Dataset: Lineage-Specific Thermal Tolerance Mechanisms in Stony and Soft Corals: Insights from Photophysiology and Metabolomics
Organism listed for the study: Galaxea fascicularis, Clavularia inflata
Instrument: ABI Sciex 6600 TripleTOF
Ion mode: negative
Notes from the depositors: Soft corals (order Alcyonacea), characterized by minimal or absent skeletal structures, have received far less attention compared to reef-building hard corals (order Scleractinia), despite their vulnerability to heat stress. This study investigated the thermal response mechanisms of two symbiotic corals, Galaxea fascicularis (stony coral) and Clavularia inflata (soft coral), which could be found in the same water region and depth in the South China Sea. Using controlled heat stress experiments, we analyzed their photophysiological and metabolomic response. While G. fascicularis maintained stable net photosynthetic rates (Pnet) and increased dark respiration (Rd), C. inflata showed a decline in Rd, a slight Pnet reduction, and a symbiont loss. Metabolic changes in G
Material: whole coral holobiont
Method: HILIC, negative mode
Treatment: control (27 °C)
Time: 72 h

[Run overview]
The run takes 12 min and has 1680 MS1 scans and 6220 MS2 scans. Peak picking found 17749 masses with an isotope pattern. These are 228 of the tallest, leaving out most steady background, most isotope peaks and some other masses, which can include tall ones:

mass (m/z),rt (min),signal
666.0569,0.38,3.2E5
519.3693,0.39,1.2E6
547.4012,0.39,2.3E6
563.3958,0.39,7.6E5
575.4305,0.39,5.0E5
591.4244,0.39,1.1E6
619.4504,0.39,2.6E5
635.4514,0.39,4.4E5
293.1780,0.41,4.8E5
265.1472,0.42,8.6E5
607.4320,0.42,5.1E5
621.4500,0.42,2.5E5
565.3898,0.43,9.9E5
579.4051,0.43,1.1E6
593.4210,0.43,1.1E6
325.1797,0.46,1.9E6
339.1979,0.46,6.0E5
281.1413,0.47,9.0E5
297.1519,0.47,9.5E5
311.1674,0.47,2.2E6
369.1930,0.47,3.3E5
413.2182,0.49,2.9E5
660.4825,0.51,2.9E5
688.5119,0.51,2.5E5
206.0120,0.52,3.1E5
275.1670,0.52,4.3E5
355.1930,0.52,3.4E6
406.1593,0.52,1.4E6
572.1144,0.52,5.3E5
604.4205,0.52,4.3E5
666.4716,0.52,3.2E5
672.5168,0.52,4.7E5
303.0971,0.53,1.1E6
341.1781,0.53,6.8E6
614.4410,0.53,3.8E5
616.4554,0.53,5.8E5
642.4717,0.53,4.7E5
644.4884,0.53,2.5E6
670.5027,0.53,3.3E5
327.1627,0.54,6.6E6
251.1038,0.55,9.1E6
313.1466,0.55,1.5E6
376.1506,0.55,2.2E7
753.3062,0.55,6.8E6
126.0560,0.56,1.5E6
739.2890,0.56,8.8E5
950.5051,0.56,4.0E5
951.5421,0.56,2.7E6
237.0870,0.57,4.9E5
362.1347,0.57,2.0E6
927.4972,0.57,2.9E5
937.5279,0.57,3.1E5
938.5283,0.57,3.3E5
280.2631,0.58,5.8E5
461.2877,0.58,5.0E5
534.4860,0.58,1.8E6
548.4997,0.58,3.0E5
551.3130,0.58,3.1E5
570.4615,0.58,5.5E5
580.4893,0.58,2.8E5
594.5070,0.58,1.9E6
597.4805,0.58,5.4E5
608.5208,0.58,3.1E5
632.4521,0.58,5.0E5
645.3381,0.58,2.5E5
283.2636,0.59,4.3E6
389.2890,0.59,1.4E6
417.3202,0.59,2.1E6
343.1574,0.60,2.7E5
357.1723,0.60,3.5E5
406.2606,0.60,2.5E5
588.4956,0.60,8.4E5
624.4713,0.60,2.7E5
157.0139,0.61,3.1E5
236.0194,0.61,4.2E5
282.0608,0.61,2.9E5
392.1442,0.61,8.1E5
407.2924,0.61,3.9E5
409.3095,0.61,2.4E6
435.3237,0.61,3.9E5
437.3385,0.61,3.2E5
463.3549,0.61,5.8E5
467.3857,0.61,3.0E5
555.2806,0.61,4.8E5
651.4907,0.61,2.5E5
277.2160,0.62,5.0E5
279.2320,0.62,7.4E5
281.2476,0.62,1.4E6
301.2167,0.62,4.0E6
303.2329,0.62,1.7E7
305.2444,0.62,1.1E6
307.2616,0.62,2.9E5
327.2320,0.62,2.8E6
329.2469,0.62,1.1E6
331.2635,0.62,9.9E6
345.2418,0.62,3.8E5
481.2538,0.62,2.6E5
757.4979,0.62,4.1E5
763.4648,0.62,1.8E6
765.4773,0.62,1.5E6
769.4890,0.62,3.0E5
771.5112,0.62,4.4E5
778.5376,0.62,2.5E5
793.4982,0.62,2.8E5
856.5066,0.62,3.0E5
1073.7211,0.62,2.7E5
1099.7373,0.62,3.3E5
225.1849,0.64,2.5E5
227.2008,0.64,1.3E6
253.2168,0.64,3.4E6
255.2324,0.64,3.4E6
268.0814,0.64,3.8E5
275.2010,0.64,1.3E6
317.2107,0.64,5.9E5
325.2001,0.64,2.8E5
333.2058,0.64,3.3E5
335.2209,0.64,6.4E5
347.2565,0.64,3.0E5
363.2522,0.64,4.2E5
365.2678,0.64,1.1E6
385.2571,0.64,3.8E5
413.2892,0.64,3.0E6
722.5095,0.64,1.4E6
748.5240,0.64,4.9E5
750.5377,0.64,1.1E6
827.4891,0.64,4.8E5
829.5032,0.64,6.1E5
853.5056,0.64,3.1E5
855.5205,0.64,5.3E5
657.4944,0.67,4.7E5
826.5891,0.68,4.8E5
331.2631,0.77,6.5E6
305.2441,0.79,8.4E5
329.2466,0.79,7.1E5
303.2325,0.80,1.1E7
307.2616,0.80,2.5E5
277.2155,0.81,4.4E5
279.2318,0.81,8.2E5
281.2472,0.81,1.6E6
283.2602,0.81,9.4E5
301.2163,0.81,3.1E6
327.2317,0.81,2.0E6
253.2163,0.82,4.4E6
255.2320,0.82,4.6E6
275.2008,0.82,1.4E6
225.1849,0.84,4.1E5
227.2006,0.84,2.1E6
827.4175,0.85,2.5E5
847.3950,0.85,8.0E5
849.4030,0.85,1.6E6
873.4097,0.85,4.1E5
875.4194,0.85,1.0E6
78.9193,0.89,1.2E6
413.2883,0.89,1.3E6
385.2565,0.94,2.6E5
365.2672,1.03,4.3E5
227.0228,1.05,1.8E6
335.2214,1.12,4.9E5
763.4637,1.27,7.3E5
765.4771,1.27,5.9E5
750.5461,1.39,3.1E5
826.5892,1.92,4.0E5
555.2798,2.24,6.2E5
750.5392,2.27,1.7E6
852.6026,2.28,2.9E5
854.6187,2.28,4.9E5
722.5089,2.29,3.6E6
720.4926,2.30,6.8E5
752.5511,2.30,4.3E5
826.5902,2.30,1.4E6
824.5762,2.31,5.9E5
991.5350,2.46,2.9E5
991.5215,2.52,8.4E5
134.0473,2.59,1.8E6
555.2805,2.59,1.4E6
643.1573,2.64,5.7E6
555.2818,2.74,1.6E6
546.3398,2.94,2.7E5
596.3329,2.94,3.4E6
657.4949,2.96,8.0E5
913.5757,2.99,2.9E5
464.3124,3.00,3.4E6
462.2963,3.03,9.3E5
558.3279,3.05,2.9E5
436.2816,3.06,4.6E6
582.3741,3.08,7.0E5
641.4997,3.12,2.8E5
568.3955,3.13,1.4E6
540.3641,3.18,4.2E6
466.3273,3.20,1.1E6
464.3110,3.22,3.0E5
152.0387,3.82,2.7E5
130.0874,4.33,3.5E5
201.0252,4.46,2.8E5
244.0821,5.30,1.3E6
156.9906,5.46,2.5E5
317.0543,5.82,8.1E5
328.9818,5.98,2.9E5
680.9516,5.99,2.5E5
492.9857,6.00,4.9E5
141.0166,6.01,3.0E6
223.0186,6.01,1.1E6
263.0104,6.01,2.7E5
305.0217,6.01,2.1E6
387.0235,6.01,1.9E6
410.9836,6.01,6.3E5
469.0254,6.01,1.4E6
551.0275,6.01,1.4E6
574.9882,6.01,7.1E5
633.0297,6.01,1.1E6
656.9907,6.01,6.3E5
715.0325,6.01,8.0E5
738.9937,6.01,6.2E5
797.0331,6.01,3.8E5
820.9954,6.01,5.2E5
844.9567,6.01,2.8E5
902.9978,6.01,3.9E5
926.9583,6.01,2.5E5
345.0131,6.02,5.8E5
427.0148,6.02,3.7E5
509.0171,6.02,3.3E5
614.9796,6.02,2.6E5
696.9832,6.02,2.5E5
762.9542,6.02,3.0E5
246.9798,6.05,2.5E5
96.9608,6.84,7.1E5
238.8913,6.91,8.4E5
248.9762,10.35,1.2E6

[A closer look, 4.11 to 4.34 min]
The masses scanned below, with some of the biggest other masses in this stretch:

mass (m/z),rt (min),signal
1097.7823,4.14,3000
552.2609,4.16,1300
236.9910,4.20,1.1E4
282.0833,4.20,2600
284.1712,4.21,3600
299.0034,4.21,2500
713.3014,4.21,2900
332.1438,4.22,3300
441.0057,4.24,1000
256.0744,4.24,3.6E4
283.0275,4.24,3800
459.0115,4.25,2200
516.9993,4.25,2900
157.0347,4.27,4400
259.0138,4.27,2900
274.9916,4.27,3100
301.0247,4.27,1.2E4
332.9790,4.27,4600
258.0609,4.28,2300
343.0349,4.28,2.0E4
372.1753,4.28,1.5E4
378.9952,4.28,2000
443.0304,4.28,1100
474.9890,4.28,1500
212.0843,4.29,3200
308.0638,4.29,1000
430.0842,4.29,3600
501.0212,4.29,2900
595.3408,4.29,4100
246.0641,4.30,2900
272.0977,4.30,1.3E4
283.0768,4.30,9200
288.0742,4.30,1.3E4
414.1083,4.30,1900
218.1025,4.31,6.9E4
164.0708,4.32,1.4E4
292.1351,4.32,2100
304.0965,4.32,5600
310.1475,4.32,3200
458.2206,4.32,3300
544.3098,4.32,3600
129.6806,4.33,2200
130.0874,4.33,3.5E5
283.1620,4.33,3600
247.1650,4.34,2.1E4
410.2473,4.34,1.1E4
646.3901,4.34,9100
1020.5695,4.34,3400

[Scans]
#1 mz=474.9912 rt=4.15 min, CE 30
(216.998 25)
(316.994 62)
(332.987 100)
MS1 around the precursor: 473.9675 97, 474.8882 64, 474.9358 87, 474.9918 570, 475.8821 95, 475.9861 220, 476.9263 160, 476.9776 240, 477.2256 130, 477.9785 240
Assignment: Likely inorganic or metal-containing ion. A better scan would help confirm this.

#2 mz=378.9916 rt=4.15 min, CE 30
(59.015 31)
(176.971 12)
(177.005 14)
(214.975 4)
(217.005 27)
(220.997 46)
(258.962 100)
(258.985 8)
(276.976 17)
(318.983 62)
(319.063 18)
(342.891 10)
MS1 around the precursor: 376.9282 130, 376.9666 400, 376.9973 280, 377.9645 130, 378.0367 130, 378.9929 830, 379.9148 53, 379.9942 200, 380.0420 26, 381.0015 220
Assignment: Likely inorganic or metal-containing ion. A better scan would help confirm this.

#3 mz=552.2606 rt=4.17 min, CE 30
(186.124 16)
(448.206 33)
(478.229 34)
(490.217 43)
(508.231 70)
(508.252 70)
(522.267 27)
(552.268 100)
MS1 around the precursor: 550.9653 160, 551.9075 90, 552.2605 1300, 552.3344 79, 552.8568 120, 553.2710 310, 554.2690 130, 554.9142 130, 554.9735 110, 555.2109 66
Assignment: C25H38N5O9-; most likely C25H39N5O9 as [M-H]-. No structure assigned. A better scan would help confirm this.
Assigned peaks:
  m/z 186.124 C8H16N3O2-
  m/z 478.229 C22H32N5O7- (loss of C3H6O2)
  m/z 490.217 C24H32N3O8- (loss of CH6N2O)
  m/z 508.231 C24H34N3O9- (loss of CH4N2)
  m/z 552.268 C25H38N5O9- precursor

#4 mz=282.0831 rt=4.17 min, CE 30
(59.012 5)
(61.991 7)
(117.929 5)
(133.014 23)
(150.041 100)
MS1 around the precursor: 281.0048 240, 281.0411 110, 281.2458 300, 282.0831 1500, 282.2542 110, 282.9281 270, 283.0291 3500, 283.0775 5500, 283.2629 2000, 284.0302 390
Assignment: [M-H]- of C10H13N5O5; probably Guanosine, Nc1nc2c(ncn2C2OC(CO)C(O)C2O)c(=O)[nH]1 or a near isomer.
Assigned peaks:
  m/z 150.041 C5H4N5O-
Chance of each structure for C10H13N5O5 [M-H]-:
  Guanosine, Nc1nc2c(ncn2C2OC(CO)C(O)C2O)c(=O)[nH]1 (32%)
  Nc1nc2c(ncn2C2(O)COC(CO)C2O)c(=O)[nH]1 (5%)
  none of these (63%)

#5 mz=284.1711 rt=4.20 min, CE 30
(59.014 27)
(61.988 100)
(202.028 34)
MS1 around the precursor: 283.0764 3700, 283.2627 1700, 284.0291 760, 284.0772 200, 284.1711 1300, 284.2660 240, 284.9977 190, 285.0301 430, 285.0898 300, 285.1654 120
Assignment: Ion formula probably C14H23N2O4-. What was isolated is the M+1 isotope of that ion.

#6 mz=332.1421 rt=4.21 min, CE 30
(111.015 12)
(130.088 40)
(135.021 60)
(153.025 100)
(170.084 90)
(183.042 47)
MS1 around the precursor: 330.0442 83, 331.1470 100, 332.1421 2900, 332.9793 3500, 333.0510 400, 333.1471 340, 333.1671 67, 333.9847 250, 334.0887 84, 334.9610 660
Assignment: Ion formula probably C17H19FN3O3-. A better scan would help confirm this.
Assigned peaks:
  m/z 130.088 C6H12NO2-

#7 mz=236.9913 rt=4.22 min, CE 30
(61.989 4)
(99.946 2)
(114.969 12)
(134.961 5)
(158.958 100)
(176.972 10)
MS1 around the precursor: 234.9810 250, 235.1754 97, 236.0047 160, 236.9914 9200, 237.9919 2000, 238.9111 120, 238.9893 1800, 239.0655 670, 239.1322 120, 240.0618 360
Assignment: Likely inorganic or metal-containing ion.

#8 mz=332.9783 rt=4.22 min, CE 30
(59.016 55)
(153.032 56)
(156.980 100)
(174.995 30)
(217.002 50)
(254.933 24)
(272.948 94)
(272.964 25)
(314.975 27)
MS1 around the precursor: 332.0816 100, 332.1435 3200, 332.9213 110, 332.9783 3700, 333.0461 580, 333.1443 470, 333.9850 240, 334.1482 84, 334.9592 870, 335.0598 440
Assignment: Losses from the precursor: C6H6 to 254.933. Candidate ion formulas, none certain: C10H6FN2O8S-, score 0.36.

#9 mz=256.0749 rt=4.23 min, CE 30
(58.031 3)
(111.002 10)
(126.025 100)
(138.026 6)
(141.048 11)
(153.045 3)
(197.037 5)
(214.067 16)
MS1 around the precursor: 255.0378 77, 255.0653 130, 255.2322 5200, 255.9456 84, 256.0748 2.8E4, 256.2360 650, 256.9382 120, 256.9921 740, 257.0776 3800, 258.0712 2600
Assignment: Ion C10H14N3O3S-; neutral C10H15N3O3S, RDBE 5; structure open.
Assigned peaks:
  m/z 111.002 C4H3N2S-
  m/z 141.048 C6H9N2S-
  m/z 197.037 C8H9N2O2S- (loss of C2H5NO)

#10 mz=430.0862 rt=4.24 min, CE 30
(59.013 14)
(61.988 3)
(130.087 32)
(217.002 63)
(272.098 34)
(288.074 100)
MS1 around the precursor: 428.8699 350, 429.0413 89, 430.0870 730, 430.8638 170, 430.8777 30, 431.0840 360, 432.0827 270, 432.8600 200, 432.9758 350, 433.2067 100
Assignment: Small ions: 59.013 C2H3O2-. Candidate ion formulas, none certain: C19H16N3O9-, score 0.10; C17H21NO10P-, score 0.09.

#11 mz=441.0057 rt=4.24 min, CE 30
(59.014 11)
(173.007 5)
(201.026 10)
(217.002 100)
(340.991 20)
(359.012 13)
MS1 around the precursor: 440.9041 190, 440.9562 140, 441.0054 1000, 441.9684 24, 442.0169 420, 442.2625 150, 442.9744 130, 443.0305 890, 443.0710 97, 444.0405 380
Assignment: Small ions: 59.014 C2H3O2-. Candidate ion formulas, none certain: C15H10ClN4O10-, score 0.09.

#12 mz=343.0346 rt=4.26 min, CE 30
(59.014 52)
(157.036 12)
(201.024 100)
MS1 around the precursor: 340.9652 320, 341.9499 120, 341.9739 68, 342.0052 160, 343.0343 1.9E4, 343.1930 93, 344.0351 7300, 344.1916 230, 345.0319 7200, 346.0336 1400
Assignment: Small ions: 59.014 C2H3O2-.

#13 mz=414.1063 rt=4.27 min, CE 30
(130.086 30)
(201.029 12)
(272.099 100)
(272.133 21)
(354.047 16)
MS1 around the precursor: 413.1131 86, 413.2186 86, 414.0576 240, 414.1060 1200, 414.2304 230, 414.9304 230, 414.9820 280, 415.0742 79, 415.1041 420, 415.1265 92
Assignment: Candidate ion formulas, none certain: C14H24NO11S-, score 0.58. The first would be C14H25NO11S as [M-H]-. Assuming C14H24NO11S-: assigned ions: 354.047 C11H16NO10S-, 272.099 C8H18NO9-, 130.086 C6H12NO2-.

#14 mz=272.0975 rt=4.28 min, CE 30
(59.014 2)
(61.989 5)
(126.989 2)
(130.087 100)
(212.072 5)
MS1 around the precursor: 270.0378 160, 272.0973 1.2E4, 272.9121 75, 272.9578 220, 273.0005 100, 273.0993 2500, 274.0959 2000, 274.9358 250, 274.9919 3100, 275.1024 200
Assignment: Candidate ion formulas, none certain: C8H18NO9-, score 0.60.

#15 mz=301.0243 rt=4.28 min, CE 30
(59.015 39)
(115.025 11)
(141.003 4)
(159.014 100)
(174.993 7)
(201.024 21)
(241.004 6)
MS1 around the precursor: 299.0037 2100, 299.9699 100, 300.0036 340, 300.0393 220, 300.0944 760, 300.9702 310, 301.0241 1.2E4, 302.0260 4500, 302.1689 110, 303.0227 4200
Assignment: Small ions: 59.015 C2H3O2-.

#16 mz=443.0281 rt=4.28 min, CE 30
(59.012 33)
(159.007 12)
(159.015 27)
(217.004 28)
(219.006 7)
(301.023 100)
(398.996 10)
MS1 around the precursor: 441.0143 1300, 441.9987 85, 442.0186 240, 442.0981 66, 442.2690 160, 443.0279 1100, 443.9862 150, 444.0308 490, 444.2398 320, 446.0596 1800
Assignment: Small ions: 59.012 C2H3O2-. Candidate ion formulas, none certain: C17H16ClN2O8S-, score 0.13.

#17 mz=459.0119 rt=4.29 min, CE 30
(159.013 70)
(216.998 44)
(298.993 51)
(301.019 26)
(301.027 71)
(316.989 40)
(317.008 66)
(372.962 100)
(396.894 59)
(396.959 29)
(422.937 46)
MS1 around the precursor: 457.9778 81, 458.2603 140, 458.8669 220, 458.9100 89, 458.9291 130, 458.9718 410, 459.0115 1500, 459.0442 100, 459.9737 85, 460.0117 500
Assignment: Likely inorganic or metal-containing ion. A better scan would help confirm this.

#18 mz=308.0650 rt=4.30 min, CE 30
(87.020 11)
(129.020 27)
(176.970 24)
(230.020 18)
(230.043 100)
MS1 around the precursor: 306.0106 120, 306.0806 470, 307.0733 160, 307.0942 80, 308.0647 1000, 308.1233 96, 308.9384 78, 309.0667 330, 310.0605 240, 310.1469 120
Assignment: Losses from the precursor: C6H6 to 230.020.

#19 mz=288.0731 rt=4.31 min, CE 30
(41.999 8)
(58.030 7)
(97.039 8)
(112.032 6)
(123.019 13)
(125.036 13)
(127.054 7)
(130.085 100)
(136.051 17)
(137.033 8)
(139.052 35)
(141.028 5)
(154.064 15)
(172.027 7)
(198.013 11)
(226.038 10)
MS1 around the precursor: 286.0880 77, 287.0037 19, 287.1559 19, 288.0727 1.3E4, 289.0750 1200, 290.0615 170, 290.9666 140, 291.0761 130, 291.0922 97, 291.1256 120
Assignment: Small ions: 58.030 C2H4NO-.

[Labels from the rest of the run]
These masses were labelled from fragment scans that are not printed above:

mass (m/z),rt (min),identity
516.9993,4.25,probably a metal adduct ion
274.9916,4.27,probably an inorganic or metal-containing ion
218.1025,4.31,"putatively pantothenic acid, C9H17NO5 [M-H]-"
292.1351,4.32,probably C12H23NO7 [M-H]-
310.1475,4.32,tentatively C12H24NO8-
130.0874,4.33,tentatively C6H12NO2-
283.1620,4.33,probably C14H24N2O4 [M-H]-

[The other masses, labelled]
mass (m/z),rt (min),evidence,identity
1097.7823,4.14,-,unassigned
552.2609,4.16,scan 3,probably C25H39N5O9 [M-H]-
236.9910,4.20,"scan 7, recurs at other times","probably an inorganic or metal-containing ion (perhaps background, or a peak's tail)"
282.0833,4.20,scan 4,"likely Guanosine or an isomer, C10H13N5O5 [M-H]-"
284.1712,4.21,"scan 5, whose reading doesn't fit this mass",unassigned
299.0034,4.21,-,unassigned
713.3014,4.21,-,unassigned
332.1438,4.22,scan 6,tentatively C17H19FN3O3-
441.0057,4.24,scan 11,unassigned
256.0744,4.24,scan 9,C10H14N3O3S-
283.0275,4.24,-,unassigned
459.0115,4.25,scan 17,probably an inorganic or metal-containing ion
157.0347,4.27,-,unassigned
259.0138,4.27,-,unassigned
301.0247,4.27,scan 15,unassigned
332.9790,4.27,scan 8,unassigned
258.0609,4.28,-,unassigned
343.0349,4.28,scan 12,unassigned
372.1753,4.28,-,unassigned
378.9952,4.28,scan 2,probably an inorganic or metal-containing ion
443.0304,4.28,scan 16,unassigned
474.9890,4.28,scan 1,probably an inorganic or metal-containing ion
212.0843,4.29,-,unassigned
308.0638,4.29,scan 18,unassigned
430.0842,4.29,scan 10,unassigned
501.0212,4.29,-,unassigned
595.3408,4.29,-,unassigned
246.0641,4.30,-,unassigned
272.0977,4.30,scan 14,unassigned
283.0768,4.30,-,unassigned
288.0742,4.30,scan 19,unassigned
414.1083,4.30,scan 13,unassigned
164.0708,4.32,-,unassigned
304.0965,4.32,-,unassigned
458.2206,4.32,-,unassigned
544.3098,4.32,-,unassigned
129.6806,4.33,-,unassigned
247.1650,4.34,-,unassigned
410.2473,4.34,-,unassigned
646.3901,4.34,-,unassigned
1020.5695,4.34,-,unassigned